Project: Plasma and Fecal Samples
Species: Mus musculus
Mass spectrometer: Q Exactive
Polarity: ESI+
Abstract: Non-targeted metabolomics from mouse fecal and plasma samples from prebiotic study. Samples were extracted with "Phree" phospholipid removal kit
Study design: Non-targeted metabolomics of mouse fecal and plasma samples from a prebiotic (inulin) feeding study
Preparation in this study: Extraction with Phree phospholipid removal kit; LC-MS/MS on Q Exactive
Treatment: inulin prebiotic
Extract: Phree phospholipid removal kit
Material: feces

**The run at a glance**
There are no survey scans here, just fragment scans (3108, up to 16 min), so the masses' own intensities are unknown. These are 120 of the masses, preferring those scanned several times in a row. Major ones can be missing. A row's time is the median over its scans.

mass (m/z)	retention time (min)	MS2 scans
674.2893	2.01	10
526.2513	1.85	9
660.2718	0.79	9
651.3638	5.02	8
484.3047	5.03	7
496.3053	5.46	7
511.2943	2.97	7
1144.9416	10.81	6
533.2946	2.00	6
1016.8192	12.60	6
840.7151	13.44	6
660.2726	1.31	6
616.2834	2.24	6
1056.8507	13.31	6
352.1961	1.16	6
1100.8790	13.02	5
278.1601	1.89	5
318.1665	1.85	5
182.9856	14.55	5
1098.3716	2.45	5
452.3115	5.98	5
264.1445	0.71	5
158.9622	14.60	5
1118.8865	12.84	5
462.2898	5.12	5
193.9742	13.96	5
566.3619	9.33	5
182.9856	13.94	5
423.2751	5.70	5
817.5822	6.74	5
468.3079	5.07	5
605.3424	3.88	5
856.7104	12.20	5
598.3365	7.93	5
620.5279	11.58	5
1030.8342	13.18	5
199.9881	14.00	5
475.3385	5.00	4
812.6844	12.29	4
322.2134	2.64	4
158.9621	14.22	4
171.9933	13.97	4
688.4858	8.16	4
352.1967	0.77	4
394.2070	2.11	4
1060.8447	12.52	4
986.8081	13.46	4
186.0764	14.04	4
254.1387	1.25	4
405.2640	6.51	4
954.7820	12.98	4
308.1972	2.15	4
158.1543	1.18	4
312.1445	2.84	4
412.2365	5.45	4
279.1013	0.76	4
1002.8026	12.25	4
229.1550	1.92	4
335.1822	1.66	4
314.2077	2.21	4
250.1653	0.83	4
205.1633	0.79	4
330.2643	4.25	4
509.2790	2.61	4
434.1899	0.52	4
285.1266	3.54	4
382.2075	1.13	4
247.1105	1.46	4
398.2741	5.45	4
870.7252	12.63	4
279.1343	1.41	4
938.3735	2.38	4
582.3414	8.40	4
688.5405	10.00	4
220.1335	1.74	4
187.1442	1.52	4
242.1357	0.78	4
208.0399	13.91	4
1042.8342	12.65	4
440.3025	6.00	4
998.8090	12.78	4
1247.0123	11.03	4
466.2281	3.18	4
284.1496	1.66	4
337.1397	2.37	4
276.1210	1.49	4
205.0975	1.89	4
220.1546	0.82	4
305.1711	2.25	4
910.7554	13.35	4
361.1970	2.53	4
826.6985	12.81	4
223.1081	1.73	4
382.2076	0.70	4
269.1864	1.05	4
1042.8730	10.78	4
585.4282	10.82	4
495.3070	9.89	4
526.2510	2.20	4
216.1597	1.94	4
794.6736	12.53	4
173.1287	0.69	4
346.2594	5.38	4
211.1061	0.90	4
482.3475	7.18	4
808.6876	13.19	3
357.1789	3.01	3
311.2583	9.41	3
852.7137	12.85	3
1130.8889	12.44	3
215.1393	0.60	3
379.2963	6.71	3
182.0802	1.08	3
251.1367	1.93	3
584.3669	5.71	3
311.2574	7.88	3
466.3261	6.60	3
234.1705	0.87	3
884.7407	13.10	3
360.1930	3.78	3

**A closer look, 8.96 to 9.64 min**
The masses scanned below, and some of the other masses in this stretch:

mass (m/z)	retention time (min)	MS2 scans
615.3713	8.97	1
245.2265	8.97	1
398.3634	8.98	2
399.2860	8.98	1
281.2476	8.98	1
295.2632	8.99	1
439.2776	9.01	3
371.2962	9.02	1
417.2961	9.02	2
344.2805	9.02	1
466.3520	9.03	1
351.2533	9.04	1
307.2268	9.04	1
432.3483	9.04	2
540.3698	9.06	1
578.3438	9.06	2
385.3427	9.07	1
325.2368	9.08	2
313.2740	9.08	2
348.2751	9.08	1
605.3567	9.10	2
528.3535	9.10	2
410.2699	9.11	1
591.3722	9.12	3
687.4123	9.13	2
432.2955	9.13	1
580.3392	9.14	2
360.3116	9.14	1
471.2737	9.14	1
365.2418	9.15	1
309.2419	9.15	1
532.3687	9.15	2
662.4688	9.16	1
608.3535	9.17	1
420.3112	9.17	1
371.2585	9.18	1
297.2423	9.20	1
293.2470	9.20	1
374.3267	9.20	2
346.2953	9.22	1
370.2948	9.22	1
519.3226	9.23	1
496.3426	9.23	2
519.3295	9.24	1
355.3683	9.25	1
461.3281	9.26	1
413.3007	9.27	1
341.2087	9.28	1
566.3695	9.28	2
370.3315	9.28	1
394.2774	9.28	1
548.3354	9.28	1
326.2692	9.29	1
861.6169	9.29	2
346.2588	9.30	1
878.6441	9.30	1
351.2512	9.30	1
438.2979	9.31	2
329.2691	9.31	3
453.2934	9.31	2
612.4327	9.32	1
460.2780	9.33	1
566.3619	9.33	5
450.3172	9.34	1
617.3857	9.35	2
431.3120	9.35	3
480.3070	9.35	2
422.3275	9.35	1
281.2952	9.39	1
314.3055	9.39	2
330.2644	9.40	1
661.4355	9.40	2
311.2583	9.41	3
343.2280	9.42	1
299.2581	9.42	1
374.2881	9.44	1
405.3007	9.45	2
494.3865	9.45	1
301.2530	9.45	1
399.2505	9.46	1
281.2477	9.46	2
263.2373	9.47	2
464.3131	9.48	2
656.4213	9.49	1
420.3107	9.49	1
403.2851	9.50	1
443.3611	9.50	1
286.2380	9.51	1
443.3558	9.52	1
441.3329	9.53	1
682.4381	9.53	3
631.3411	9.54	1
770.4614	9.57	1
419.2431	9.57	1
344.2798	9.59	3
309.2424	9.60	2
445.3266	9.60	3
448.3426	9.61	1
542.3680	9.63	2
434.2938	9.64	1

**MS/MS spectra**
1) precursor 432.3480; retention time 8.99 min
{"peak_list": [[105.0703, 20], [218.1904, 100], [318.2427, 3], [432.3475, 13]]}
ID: Peaks explained: 218.1904 C15H24N+, 105.0703 C8H9+. Best ion formula, uncertain: C27H46NO3+. (p = 0.50).
Ranked candidates for C27H45NO3 [M+H]+: CC1CCC2C(C)C3CCC4(O)C(CC5C4CC(O)C4CC(O)CCC45C)C3CN2C1: 7%; CC1CCC2C(C)C3CCC(C4CC(O)C5CC(O)CCC5(C)C4C)CC3C(=O)N2C1: 4%; Peimine, CC1CCC2N(C1)CC1C3CC4C(CC(O)C5CC(O)CCC54C)C3CCC1C2(C)O: 3%; other: 86%

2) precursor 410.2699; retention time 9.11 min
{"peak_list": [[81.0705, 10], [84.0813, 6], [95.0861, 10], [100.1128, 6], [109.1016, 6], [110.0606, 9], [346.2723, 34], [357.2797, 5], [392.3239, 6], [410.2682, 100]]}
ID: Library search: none. No formula scored well. Low-mass fragments fit 110.0606 C6H8NO+, 109.1016 C8H13+, 100.1128 C6H14N+, 95.0861 C7H11+, 81.0705 C6H9+.

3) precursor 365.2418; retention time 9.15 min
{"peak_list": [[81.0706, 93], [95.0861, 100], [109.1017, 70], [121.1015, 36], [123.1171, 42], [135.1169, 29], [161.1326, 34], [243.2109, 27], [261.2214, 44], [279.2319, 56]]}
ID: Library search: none. No formula scored well. Low-mass fragments fit 123.1171 C9H15+, 121.1015 C9H13+, 109.1017 C8H13+, 95.0861 C7H11+, 81.0706 C6H9+.

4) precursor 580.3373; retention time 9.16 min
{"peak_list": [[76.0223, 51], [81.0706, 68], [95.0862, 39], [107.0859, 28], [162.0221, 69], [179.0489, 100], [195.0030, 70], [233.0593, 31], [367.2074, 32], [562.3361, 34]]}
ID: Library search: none. No formula scored well. Low-mass fragments fit 107.0859 C8H11+, 95.0862 C7H11+, 81.0706 C6H9+.

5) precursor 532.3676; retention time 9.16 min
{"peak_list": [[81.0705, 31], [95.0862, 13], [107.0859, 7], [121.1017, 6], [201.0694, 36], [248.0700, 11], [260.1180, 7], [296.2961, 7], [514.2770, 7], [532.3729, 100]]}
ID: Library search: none. No formula scored well. Low-mass fragments fit 121.1017 C9H13+, 107.0859 C8H11+, 95.0862 C7H11+, 81.0705 C6H9+.

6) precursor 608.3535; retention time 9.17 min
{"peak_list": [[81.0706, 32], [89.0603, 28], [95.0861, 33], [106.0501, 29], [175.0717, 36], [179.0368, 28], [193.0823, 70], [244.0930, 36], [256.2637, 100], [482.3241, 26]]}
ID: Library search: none. Ranked ion formulas (unconfirmed): C31H50N3O9+, score 0.11. Low-mass fragments fit 106.0501 C3H8NO3+, 95.0861 C7H11+, 89.0603 C4H9O2+, 81.0706 C6H9+. Possible markers: 89.0603 (polyethylene glycol unit).

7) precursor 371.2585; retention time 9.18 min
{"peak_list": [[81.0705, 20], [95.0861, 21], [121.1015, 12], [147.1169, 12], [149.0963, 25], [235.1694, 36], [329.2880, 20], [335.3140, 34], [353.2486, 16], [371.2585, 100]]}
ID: Assigned product ions: 353.2486 C24H33O2+, 235.1694 C15H23O2+, 149.0963 C10H13O+, 121.1015 C9H13+, 95.0861 C7H11+, 81.0705 C6H9+. Likely 3-oxochola-4,6-dien-24-oate, CC(CCC(=O)O)C1CCC2C3C=CC4=CC(=O)CCC4(C)C3CCC12C (C24H34O3, [M+H]+). (p = 0.84). Likely class: Steroids and steroid derivatives.
Ranked candidates for C24H34O3 [M+H]+: 3-oxochola-4,6-dien-24-oate, CC(CCC(=O)O)C1CCC2C3C=CC4=CC(=O)CCC4(C)C3CCC12C: 84%; other: 16%

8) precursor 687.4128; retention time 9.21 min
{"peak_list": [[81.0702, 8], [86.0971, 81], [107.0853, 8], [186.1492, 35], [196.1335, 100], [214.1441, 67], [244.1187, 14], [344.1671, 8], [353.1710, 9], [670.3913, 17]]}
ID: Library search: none. No formula scored well. Low-mass fragments fit 107.0853 C8H11+, 86.0971 C5H12N+, 81.0702 C6H9+. Possible markers: 86.0971 (leucine or isoleucine immonium).

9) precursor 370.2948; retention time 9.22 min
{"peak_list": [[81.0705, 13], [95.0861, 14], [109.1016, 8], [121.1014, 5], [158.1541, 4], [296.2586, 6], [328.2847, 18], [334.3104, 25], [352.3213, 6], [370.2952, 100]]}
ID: The ion is C21H40NO4+. (p = 0.98)

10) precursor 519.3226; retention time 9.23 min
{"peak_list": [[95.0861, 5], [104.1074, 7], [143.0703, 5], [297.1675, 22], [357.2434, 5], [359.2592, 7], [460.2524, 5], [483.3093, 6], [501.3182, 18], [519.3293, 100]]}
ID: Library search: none. No formula scored well. Low-mass fragments fit 104.1074 C5H14NO+, 95.0861 C7H11+. Possible markers: 104.1074 (choline).

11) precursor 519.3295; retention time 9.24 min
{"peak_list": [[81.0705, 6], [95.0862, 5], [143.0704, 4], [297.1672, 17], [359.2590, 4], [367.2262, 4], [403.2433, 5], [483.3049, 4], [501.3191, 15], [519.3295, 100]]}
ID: Best ion formula, uncertain: C28H48NaO7+. This ion alone may not settle the call. (p = 0.55)

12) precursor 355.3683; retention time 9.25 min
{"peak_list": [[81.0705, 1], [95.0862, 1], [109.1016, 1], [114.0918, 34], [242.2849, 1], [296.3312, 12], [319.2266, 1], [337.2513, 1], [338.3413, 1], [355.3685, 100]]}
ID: [M+H]+ of C22H46N2O; probably CCCCCCCCCCCCCCCCNCCCCNC(C)=O or a near isomer. (p = 0.79) Likely class: Carboximidic acids and derivatives.

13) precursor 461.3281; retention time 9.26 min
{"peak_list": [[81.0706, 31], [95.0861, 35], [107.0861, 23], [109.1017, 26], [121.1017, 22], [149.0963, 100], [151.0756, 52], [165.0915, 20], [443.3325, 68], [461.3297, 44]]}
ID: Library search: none. No formula scored well. Low-mass fragments fit 121.1017 C9H13+, 109.1017 C8H13+, 107.0861 C8H11+, 95.0861 C7H11+, 81.0706 C6H9+.

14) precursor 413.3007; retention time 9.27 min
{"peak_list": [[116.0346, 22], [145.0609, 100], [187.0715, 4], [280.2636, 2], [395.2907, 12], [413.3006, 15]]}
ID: Best ion formula, uncertain: C20H46O6P+. May be an in-source fragment. Much of the strong signal is not assigned to this ion.

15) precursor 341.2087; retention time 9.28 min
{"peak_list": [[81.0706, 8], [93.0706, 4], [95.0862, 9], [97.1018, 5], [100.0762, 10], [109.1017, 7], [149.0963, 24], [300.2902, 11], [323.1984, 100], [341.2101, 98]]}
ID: Best ion formula, uncertain: C20H30NaO3+. This ion alone may not settle the call. (p = 0.66)

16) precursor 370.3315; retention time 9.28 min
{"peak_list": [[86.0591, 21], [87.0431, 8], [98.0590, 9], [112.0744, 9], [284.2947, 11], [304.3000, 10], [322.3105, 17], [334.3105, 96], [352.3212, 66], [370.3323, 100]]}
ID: Fragment formulas: 352.3212 C22H42NO2+, 334.3105 C22H40NO+, 322.3105 C21H40NO+. Ion C22H44NO3+, likely [M+H]+ of C22H43NO3; structure open. (p = 0.91)

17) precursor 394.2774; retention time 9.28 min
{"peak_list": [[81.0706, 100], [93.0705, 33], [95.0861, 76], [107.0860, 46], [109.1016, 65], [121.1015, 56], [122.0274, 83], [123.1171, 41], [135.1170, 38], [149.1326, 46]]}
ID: Tentatively S-geranylgeranyl-cysteine, CC(C)=CCCC(C)=CCCC(C)=CCCC(C)=CCSCC(N)C(=O)O (C23H39NO2S, [M+H]+). (p = 0.59). Likely class: Prenol lipids.
Ranked candidates for C23H39NO2S [M+H]+: S-geranylgeranyl-cysteine, CC(C)=CCCC(C)=CCCC(C)=CCCC(C)=CCSCC(N)C(=O)O: 59%; CC(C)=CCCC(C)=CCC(C=C(C)CCC=C(C)C)SCC(N)C(=O)O: 6%; CC(C)=CCCC(C)=CCCC(C)=CCCC(C)=CCNC(CS)C(=O)O: 5%; CC(C)=CCCC(C)=CCCC(C)=CCCC(C)=CCOC(=O)C(N)CS: 3%; other: 27%

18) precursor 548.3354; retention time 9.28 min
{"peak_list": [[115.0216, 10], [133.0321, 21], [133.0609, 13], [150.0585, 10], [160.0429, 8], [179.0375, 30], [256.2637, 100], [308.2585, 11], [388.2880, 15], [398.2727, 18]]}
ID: Assigned product ions: 256.2637 C16H34NO+, 179.0375 C6H11O4S+. Best ion formula, uncertain: C26H50N3O7S+. (p = 0.77)

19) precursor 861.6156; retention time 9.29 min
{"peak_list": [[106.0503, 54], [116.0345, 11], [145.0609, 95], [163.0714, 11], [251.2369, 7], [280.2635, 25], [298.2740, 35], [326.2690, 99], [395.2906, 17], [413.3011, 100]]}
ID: Assigned ions: 413.3011 C22H41N2O5+, 326.2690 C19H36NO3+, 145.0609 C5H9N2O3+. The ion is C44H85N4O12+. (p = 0.98)

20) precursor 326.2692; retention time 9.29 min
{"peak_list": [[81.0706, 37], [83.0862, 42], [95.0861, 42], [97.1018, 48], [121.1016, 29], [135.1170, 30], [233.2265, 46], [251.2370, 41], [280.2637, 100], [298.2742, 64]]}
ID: Fragments: 298.2742 C18H36NO2+, 280.2637 C18H34NO+. The ion is C19H36NO3+. (p = 1.00)

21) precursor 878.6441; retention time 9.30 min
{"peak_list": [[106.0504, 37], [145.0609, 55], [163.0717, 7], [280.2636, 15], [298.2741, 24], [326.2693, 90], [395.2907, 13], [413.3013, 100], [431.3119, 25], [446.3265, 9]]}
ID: Best ion formula, uncertain: C44H88N5O12+. This ion alone may not settle the call. (p = 0.89)

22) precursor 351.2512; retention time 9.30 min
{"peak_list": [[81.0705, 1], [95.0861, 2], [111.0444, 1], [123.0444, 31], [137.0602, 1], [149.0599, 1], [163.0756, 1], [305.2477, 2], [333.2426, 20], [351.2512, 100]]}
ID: Best ion formula, uncertain: C19H36NaO4+. This ion alone may not settle the call. (p = 0.69)

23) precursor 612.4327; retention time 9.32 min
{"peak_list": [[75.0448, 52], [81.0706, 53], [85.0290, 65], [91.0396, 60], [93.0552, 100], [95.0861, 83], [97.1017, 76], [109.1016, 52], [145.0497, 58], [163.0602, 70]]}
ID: Assigned ions: 95.0861 C7H11+, 93.0552 C3H9O3+. Ion C30H62NO11+, likely [M+NH4]+ of C30H58O11; structure open. (p = 0.83)

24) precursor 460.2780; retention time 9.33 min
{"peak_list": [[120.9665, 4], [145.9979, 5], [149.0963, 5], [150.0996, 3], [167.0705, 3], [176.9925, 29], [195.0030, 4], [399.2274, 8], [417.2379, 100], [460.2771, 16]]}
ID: Tentatively the lipid LPE O-16:1 (C21H44NO6P, [M+Na]+). (p = 0.53)

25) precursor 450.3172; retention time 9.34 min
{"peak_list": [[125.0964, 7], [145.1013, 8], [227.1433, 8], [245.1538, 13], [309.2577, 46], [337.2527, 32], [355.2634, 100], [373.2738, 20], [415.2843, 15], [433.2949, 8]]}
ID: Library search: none. No formula scored well. Low-mass fragments fit 145.1013 C11H13+, 125.0964 C8H13O+.

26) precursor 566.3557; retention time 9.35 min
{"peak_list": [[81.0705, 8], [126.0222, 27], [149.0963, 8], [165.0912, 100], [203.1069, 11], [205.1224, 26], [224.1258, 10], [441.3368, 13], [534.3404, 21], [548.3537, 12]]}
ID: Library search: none. No formula scored well. Low-mass fragments fit 81.0705 C6H9+.

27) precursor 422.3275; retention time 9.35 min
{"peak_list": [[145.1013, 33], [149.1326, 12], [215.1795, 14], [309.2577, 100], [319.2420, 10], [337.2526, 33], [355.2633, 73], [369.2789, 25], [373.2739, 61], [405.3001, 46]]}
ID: The ion is C25H44NO4+. (p = 1.00) Likely class: Steroids and steroid derivatives.

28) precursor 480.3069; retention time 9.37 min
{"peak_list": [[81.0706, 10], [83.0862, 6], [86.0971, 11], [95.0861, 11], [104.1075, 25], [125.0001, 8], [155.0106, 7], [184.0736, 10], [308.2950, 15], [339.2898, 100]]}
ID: The ion is C23H47NO7P+. (p = 1.00)

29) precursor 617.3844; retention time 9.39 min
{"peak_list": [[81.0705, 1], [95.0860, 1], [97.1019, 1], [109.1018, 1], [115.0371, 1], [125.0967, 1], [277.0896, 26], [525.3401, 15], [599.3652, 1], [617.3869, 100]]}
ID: Comes out with scan 23, and together they fit one molecule, C30H58O11, as [M+NH4]+ there and [M+Na]+ here. That would make the ion C30H58NaO11+.

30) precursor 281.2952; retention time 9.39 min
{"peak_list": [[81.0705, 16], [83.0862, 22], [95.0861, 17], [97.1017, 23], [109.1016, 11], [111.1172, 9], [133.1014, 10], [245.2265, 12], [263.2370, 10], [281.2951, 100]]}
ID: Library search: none. Ranked ion formulas (unconfirmed): C18H37N2+, score 0.34. Low-mass fragments fit 109.1016 C8H13+, 97.1017 C7H13+, 95.0861 C7H11+, 83.0862 C6H11+, 81.0705 C6H9+.

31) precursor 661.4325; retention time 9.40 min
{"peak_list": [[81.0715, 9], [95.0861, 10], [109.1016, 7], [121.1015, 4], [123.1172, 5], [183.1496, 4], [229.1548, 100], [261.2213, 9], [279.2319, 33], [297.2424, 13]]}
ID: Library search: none. No formula scored well. Low-mass fragments fit 109.1016 C8H13+, 95.0861 C7H11+.

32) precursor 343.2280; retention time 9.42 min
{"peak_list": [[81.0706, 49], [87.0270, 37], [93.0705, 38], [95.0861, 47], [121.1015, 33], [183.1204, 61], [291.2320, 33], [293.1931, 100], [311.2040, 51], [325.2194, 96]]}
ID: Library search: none. No formula scored well. Low-mass fragments fit 121.1015 C9H13+, 95.0861 C7H11+, 93.0705 C7H9+, 81.0706 C6H9+.

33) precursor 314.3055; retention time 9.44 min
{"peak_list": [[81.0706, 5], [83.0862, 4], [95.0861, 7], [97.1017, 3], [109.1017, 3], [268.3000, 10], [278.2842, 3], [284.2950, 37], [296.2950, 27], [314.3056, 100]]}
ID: Fragment formulas: 296.2950 C19H38NO+, 284.2950 C18H38NO+, 268.3000 C18H38N+, 95.0861 C7H11+, 83.0862 C6H11+, 81.0706 C6H9+. The ion is C19H40NO2+. (p = 1.00).
Ranked candidates for C19H39NO2 [M+H]+: 2-amino-1-hydroxynonadecan-3-one, CCCCCCCCCCCCCCCCC(=O)C(N)CO: 21%; other: 79%

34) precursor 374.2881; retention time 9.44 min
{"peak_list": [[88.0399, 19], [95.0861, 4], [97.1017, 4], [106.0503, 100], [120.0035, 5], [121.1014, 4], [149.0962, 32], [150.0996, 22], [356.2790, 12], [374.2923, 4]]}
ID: Assigned product ions: 356.2790 C20H38NO4+, 106.0503 C3H8NO3+, 88.0399 C3H6NO2+. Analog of FA 17:1 amide of serine; mass difference +18.0106, +H2O. Ion formula C20H40NO5+. Treat the relationship as a lead only.

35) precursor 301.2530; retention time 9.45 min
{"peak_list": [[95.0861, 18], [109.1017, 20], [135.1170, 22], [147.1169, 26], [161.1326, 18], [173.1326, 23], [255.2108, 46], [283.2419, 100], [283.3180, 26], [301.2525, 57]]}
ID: Assigned product ions: 283.2419 C21H31+, 255.2108 C19H27+, 173.1326 C13H17+, 147.1169 C11H15+, 135.1170 C10H15+, 109.1017 C8H13+. The ion is C21H33O+. (p = 1.00) Likely class: Steroids and steroid derivatives.

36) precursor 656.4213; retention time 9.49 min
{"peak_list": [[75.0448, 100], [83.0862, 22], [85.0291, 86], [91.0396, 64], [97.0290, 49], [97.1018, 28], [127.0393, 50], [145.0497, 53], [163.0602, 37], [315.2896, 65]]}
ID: Assigned product ions: 315.2896 C19H39O3+, 85.0291 C4H5O2+, 75.0448 C3H7O2+. Ion C31H62NO13+, likely [M+NH4]+ of C31H58O13; structure open. (p = 0.98)

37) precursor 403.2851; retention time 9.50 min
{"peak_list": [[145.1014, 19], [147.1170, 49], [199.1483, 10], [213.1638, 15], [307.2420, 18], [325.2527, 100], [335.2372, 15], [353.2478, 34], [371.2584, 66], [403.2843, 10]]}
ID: Fragment formulas: 371.2584 C24H35O3+, 353.2478 C24H33O2+, 325.2527 C23H33O+, 307.2420 C23H31+, 147.1170 C11H15+, 145.1014 C11H13+. The ion is C25H39O4+. (p = 1.00) Likely class: Steroids and steroid derivatives.

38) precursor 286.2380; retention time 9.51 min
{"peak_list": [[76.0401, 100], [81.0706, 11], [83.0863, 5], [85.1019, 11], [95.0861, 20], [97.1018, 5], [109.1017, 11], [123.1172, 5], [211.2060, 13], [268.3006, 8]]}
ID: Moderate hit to Gly-C14:0, CCCCCCCCCCCCCC(=O)NCC(=O)O; C16H31NO3 as [M+H]+. The formula is firmer than the structure. The spectrum does not place double bonds or branches. Class: Organic acids and derivatives / Carboxylic acids and derivatives.

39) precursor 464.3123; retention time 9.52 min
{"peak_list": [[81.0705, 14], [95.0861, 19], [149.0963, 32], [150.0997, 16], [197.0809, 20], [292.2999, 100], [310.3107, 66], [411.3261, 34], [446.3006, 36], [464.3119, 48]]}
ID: Tentatively the lipid LPE O-18:2 (C23H46NO6P, [M+H]+). (p = 0.57)

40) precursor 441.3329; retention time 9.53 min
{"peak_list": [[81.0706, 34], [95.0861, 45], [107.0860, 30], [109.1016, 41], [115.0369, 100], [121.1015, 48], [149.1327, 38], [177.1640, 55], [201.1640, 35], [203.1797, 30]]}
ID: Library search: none. No formula scored well. Low-mass fragments fit 149.1327 C11H17+, 121.1015 C9H13+, 109.1016 C8H13+, 95.0861 C7H11+, 81.0706 C6H9+.

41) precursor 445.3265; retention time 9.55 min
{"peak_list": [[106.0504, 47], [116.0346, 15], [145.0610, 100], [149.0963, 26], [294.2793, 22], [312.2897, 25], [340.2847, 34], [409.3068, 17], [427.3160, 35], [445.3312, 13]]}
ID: Ion C23H45N2O6+, likely [M+H]+ of C23H44N2O6; structure open. (p = 0.99).
Ranked candidates for C23H44N2O6 [M+H]+: CCCCCCCCCCCCCCCC(O)CC(=O)NCC(=O)NC(CO)C(=O)O (in silico): 21%; other: 79%

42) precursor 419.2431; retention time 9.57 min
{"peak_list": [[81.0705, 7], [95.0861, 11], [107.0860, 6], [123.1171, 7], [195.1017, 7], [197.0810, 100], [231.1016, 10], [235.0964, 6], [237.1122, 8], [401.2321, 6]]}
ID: The ion is C24H35O6+. (p = 0.99) Likely class: Prenol lipids.

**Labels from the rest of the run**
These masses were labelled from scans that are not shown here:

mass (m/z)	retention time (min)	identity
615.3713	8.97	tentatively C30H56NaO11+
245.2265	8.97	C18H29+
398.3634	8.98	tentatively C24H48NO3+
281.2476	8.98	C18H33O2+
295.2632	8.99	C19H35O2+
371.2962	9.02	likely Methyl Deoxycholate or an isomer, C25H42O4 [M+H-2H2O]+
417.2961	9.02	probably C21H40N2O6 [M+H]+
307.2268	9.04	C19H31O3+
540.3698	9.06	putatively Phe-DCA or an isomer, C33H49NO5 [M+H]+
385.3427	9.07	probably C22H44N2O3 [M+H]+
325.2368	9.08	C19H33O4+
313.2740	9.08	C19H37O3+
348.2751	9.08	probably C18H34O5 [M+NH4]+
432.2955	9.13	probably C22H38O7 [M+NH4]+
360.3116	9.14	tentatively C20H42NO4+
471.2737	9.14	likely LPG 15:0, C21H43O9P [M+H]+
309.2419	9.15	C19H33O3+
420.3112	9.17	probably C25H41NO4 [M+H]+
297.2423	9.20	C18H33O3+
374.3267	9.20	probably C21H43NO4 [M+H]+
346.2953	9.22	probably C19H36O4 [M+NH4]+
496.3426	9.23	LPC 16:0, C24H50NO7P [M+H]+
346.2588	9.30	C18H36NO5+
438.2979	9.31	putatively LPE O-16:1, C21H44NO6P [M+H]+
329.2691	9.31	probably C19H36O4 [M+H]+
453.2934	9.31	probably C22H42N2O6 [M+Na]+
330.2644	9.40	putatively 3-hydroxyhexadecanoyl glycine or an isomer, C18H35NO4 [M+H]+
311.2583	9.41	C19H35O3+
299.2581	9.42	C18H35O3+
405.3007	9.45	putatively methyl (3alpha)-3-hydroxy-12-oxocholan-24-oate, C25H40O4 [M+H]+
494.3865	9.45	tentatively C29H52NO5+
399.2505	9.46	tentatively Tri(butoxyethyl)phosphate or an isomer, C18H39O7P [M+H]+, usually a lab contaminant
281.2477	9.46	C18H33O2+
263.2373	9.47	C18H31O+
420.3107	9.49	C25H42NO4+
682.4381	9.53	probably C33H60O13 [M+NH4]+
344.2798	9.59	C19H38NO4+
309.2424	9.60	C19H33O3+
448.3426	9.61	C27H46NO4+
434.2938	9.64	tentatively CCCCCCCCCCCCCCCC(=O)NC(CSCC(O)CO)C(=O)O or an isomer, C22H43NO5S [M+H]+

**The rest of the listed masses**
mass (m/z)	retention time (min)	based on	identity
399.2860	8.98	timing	probably [M+H-H2O]+ of the molecule that gives 417.2961 (C21H40N2O6)
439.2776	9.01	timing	probably [M+Na]+ of the molecule that gives 417.2961 (C21H40N2O6)
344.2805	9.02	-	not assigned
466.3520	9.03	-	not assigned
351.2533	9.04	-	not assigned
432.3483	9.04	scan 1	tentatively C27H46NO3+
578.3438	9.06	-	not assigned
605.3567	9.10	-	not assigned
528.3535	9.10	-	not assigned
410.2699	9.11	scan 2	not assigned
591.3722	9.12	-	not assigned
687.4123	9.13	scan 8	not assigned
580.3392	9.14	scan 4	not assigned
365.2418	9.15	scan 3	not assigned
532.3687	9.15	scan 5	not assigned
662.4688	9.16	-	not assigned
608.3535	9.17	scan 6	not assigned
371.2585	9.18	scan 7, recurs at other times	likely 3-oxochola-4,6-dien-24-oate, C24H34O3 [M+H]+ (perhaps background, or a peak's tail)
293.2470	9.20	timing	probably [M+H-2H2O]+ of the molecule that gives 346.2953 (C19H36O4)
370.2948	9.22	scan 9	C21H40NO4+
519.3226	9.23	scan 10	not assigned
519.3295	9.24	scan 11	tentatively C28H48NaO7+
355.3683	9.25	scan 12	likely CCCCCCCCCCCCCCCCNCCCCNC(C)=O or an isomer, C22H46N2O [M+H]+, usually a lab contaminant
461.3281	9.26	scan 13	not assigned
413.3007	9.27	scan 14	tentatively C20H46O6P+ (the spectrum may be mixed)
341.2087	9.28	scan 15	tentatively C20H30NaO3+
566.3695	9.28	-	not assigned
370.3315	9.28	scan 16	probably C22H43NO3 [M+H]+
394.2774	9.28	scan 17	tentatively S-geranylgeranyl-cysteine, C23H39NO2S [M+H]+
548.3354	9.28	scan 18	tentatively C26H50N3O7S+
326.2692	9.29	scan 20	C19H36NO3+
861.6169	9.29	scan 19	C44H85N4O12+
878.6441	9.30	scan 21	tentatively C44H88N5O12+
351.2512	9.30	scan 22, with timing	probably [M+Na]+ of the molecule that gives 329.2691 (C19H36O4)
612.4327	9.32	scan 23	probably C30H58O11 [M+NH4]+
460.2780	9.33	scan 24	tentatively LPE O-16:1, C21H44NO6P [M+Na]+
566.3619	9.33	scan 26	not assigned
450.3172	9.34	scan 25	not assigned
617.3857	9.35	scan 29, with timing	probably [M+Na]+ of the molecule that gives 612.4327 (C30H58O11)
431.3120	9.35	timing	probably [M+H]+ of the molecule that gives 453.2934 (C22H42N2O6)
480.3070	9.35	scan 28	C23H47NO7P+
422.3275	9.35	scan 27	C25H44NO4+
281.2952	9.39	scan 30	not assigned
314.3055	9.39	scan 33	C19H40NO2+
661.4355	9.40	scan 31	not assigned
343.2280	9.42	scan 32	not assigned
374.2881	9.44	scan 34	C20H40NO5+
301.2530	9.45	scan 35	C21H33O+
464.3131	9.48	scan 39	tentatively LPE O-18:2, C23H46NO6P [M+H]+
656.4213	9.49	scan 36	probably C31H58O13 [M+NH4]+
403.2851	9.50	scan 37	C25H39O4+
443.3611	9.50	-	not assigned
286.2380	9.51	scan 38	tentatively Gly-C14:0 or an isomer, C16H31NO3 [M+H]+
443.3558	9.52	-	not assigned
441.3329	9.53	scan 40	not assigned
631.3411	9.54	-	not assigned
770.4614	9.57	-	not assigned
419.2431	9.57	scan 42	C24H35O6+
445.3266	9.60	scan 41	probably C23H44N2O6 [M+H]+
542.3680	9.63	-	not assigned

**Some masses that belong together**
- At 9.02 min, 3 masses probably come from one molecule, C21H40N2O6: 417.2961 [M+H]+, 439.2776 [M+Na]+ and 399.2860 [M+H-H2O]+.
- At 9.22 min, 2 masses probably come from one molecule, C19H36O4: 346.2953 [M+NH4]+ and 293.2470 [M+H-2H2O]+.
- At 9.31 min, 2 masses probably come from one molecule, C19H36O4: 329.2691 [M+H]+ and 351.2512 [M+Na]+.
- At 9.31 min, 2 masses probably come from one molecule, C22H42N2O6: 453.2934 [M+Na]+ and 431.3120 [M+H]+.
- At 9.32 min, 2 masses probably come from one molecule, C30H58O11: 612.4327 [M+NH4]+ and 617.3857 [M+Na]+.